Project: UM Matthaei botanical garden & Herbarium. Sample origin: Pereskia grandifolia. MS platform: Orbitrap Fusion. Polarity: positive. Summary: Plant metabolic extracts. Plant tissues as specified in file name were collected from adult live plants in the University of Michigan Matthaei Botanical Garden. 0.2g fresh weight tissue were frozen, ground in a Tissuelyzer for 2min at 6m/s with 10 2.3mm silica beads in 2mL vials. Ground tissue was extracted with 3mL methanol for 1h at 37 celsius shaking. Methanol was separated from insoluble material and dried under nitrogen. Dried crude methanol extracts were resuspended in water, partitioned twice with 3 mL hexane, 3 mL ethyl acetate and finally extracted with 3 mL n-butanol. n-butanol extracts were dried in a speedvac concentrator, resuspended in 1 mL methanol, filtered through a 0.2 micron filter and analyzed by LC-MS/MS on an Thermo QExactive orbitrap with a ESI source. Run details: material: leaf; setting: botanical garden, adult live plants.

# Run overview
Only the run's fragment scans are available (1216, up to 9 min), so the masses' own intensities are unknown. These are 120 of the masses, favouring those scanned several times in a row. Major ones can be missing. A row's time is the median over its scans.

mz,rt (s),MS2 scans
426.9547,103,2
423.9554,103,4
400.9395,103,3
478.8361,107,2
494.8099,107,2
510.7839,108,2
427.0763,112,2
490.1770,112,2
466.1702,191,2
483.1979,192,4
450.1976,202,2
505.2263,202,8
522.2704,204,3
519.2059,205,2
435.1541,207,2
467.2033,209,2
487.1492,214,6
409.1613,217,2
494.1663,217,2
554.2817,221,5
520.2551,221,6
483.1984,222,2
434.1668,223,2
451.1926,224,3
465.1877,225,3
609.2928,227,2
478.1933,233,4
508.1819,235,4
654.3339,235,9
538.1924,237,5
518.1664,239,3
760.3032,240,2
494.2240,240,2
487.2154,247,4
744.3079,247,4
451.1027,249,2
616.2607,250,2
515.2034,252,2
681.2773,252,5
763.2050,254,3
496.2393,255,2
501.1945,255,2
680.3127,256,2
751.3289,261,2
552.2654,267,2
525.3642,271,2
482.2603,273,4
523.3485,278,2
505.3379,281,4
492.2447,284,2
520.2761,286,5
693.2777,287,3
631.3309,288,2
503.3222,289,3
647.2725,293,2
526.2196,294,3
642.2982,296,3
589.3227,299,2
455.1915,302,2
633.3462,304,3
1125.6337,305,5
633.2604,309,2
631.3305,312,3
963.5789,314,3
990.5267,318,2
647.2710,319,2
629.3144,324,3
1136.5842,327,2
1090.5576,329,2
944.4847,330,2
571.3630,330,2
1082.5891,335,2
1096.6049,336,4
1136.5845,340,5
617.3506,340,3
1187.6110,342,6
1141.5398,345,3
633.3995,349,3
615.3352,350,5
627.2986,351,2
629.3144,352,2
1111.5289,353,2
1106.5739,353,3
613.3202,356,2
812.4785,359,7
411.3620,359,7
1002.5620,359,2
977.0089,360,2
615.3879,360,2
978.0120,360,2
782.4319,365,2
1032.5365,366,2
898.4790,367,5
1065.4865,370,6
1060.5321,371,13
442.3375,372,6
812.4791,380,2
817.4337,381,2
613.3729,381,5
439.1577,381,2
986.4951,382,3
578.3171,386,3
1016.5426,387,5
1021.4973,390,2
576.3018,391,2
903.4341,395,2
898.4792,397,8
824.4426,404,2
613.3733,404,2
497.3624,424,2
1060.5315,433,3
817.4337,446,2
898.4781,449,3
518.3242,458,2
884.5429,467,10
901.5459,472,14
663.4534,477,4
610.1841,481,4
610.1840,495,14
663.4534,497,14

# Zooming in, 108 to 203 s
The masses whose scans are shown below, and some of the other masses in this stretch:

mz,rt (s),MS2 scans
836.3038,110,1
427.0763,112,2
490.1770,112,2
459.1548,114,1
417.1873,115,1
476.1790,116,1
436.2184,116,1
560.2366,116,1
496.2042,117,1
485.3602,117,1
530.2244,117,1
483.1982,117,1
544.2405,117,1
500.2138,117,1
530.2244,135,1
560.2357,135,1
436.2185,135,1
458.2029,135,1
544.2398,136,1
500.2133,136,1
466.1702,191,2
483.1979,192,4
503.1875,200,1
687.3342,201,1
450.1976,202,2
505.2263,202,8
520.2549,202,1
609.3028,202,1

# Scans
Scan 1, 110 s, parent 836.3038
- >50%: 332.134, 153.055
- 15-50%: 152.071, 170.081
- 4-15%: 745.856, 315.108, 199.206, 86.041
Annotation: Fragments with one fitting formula: 170.081 C8H12NO3+, 153.055 C8H9O3+, 152.071 C8H10NO2+. No formula scored well. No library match.

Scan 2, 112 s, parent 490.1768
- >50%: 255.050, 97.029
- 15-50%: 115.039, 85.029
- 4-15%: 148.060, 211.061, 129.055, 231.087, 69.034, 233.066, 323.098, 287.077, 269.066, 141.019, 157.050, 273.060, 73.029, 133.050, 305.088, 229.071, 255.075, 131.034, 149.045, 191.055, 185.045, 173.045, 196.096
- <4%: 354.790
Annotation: C17H32NO15+; most likely C17H28O15 as [M+NH4]+. No structure assigned. Class: Organooxygen compounds.
Fragment ions: 69.034 C4H5O+ | 73.029 C3H5O2+ | 85.029 C4H5O2+ | 97.029 C5H5O2+ | 115.039 C5H7O3+ | 129.055 C6H9O3+ | 131.034 C5H7O4+ | 133.050 C5H9O4+ | 141.019 C6H5O4+ | 149.045 C5H9O5+ | 157.050 C7H9O4+ | 173.045 C7H9O5+ | 185.045 C8H9O5+ | 191.055 C7H11O6+ | 196.096 C10H14NO3+ | 211.061 C10H11O5+ | 229.071 C10H13O6+ | 231.087 C10H15O6+ | 233.066 C9H13O7+ | 255.050 C11H11O7+ | 269.066 C12H13O7+ | 323.098 C12H19O10+

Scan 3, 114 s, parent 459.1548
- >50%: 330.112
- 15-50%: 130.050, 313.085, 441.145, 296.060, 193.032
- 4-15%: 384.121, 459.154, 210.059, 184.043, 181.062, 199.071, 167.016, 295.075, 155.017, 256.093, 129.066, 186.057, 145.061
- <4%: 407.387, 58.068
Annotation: C18H27N4O8S+; most likely C18H26N4O8S as [M+H]+. No structure assigned. Class: Carboxylic acids and derivatives.
Fragment ions: 129.066 C5H9N2O2+ | 130.050 C5H8NO3+ | 145.061 C5H9N2O3+ | 167.016 C8H7O2S+ | 181.062 C8H9N2O3+ | 184.043 C8H10NO2S+ | 193.032 C10H9O2S+ | 199.071 C8H11N2O4+ | 210.059 C10H12NO2S+ | 256.093 C10H14N3O5+ | 295.075 C13H15N2O4S+ | 313.085 C13H17N2O5S+ | 330.112 C13H20N3O5S+ | 384.121 C16H22N3O6S+ (loss of C2H5NO2) | 441.145 C18H25N4O7S+ (loss of H2O) | 459.154 precursor

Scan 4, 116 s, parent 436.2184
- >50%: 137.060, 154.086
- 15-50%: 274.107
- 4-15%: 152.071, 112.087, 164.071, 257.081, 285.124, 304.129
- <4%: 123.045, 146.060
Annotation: Fragments with one fitting formula: 154.086 C8H12NO2+, 152.071 C8H10NO2+, 137.060 C8H9O2+, 112.087 C5H10N3+. No formula scored well. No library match.

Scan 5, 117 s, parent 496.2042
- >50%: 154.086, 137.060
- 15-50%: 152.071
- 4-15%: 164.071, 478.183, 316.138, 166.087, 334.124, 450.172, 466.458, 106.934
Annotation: Fragments with one fitting formula: 166.087 C9H12NO2+, 154.086 C8H12NO2+, 152.071 C8H10NO2+, 137.060 C8H9O2+. No formula scored well. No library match.

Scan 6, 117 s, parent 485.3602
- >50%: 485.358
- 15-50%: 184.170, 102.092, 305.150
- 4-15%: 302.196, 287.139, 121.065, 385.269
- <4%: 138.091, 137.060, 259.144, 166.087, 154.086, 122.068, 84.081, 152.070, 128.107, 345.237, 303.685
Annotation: C26H49N2O6+; most likely C26H48N2O6 as [M+H]+. No structure assigned. A better scan would help confirm this.
Ranked candidates for C26H48N2O6 [M+H]+: CC1(C)CC(OC(=O)CCC(=O)OC2CC(C)(C)N(CCO)C(C)(C)C2)CC(C)(C)N1CCO, p=0.46 | CCON1C(C)(C)CC(OC(=O)CCC(=O)OC2CC(C)(C)N(OCC)C(C)(C)C2)CC1(C)C, p=0.03 | not listed, p=0.51
Fragment ions: 84.081 C5H10N+ | 102.092 C5H12NO+ | 121.065 C8H9O+ | 128.107 C7H14NO+ | 137.060 C8H9O2+ | 138.091 C8H12NO+ | 152.070 C8H10NO2+ | 154.086 C8H12NO2+ | 166.087 C9H12NO2+ | 184.170 C11H22NO+ | 259.144 C15H19N2O2+ | 302.196 C15H28NO5+ | 385.269 C20H37N2O5+ | 485.358 precursor

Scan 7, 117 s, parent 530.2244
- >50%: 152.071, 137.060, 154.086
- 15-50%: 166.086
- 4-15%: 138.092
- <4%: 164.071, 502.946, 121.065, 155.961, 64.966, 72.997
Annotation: Composition C24H36NO12+; not identified further. A better scan would help confirm this.
Fragment ions: 137.060 C8H9O2+ | 152.071 C8H10NO2+ | 154.086 C8H12NO2+ | 166.086 C9H12NO2+

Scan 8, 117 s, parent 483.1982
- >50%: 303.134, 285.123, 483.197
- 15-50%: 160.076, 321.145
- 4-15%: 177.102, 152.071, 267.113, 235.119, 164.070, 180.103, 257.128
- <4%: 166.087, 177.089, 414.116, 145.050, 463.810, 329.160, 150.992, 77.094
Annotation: C22H31N2O10+; most likely C22H30N2O10 as [M+H]+. No structure assigned.
Fragment ions: 152.071 C8H10NO2+ | 160.076 C10H10NO+ | 164.070 C9H10NO2+ | 177.102 C10H13N2O+ | 180.103 C10H14NO2+ | 257.128 C15H17N2O2+ | 285.123 C16H17N2O3+ | 303.134 C16H19N2O4+ | 321.145 C16H21N2O5+ | 483.197 precursor

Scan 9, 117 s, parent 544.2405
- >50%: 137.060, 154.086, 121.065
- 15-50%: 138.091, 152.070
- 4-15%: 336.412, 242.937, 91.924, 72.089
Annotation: Fragments with one fitting formula: 154.086 C8H12NO2+, 152.070 C8H10NO2+, 138.091 C8H12NO+, 137.060 C8H9O2+, 121.065 C8H9O+. Formula candidates: C20H45NNaO10P2+, score 0.23. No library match.

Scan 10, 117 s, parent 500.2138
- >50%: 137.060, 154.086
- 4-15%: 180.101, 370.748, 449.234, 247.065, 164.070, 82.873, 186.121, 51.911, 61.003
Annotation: C23H34NO11+; most likely C23H33NO11 as [M+H]+. No structure assigned. A better scan would help confirm this.
Fragment ions: 137.060 C8H9O2+ | 154.086 C8H12NO2+ | 164.070 C9H10NO2+ | 180.101 C10H14NO2+ | 247.065 C6H15O10+

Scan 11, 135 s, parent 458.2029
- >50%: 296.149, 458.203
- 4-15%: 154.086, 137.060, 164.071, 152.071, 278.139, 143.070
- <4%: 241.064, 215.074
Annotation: Losses from the precursor: C6H10O5 to 296.149. Formula candidates: C22H36NO5S2+, score 0.71; C21H32NO10+, score 0.16. If right, neutral C22H35NO5S2, [M+H]+. Assuming C22H36NO5S2+: fragment formulas: 278.139 C15H20NO4+, 164.071 C9H10NO2+, 154.086 C8H12NO2+, 152.071 C8H10NO2+, 143.070 C7H11O3+, 137.060 C8H9O2+. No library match.

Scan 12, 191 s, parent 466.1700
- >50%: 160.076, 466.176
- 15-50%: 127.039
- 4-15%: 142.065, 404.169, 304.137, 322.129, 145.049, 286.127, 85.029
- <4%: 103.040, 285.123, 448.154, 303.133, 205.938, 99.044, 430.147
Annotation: Losses from the precursor: C12H20O10 to 142.065. Fragments with one fitting formula: 145.049 C6H9O4+, 142.065 C10H8N+, 127.039 C6H7O3+. No formula scored well. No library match.

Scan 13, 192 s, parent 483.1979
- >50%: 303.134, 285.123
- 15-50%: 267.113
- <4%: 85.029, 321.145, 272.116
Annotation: C22H31N2O10+; most likely C22H30N2O10 as [M+H]+. No structure assigned.
Fragment ions: 285.123 C16H17N2O3+ | 303.134 C16H19N2O4+

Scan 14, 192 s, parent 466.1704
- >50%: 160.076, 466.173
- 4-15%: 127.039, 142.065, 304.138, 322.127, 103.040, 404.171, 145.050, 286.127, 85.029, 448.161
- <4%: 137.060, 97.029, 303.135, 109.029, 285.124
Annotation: C22H28NO10+; most likely C22H27NO10 as [M+H]+. No structure assigned.
Ranked candidates for C22H27NO10 [M+H]+: CC(O)(CC(=O)O)CC(=O)OCC1OC(OCc2ccc3ccccc3n2)C(O)C(O)C1O (in silico), p=0.15 | not listed, p=0.85
Fragment ions: 85.029 C4H5O2+ | 103.040 C4H7O3+ | 127.039 C6H7O3+ | 142.065 C10H8N+ | 145.050 C6H9O4+ | 160.076 C10H10NO+ | 404.171 C21H26NO7+ (loss of CH2O3) | 448.161 C22H26NO9+ (loss of H2O) | 466.173 precursor

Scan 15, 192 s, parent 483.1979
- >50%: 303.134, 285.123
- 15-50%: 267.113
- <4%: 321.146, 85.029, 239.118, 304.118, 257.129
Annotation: C22H31N2O10+; most likely C22H30N2O10 as [M+H]+. No structure assigned.
Fragment ions: 285.123 C16H17N2O3+ | 303.134 C16H19N2O4+

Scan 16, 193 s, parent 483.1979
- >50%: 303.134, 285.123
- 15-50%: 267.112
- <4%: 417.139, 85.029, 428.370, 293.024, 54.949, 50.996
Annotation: C22H31N2O10+; most likely C22H30N2O10 as [M+H]+. No structure assigned.
Fragment ions: 285.123 C16H17N2O3+ | 303.134 C16H19N2O4+

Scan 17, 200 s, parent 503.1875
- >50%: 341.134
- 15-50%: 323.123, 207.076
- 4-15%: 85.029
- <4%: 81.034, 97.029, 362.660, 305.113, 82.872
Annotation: C21H31N2O12+; most likely C21H30N2O12 as [M+H]+. No structure assigned.
Fragment ions: 85.029 C4H5O2+ | 207.076 C10H11N2O3+ | 323.123 C15H19N2O6+ | 341.134 C15H21N2O7+

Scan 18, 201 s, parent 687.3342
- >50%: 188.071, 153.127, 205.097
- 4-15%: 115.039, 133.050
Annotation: Fragments with one fitting formula: 153.127 C10H17O+, 133.050 C5H9O4+, 115.039 C5H7O3+. Formula candidates: C32H51N2O14+, score 0.16. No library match.

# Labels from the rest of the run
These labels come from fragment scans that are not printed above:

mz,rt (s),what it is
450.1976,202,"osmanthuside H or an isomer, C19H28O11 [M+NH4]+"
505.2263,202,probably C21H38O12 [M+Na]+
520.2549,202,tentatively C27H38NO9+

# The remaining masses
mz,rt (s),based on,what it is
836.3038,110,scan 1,no label
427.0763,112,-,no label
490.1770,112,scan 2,probably C17H28O15 [M+NH4]+
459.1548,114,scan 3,probably C18H26N4O8S [M+H]+
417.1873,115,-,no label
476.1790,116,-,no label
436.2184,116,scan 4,no label
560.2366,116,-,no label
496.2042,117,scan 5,no label
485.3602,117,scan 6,probably C26H48N2O6 [M+H]+
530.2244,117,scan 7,probably C24H36NO12+
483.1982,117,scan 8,probably C22H30N2O10 [M+H]+
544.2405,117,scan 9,no label
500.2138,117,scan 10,probably C23H33NO11 [M+H]+
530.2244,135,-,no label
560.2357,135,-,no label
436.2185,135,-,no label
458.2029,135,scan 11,no label
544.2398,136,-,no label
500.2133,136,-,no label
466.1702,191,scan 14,probably C22H27NO10 [M+H]+
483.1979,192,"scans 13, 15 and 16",probably C22H30N2O10 [M+H]+
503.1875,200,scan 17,probably C21H30N2O12 [M+H]+
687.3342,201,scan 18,no label
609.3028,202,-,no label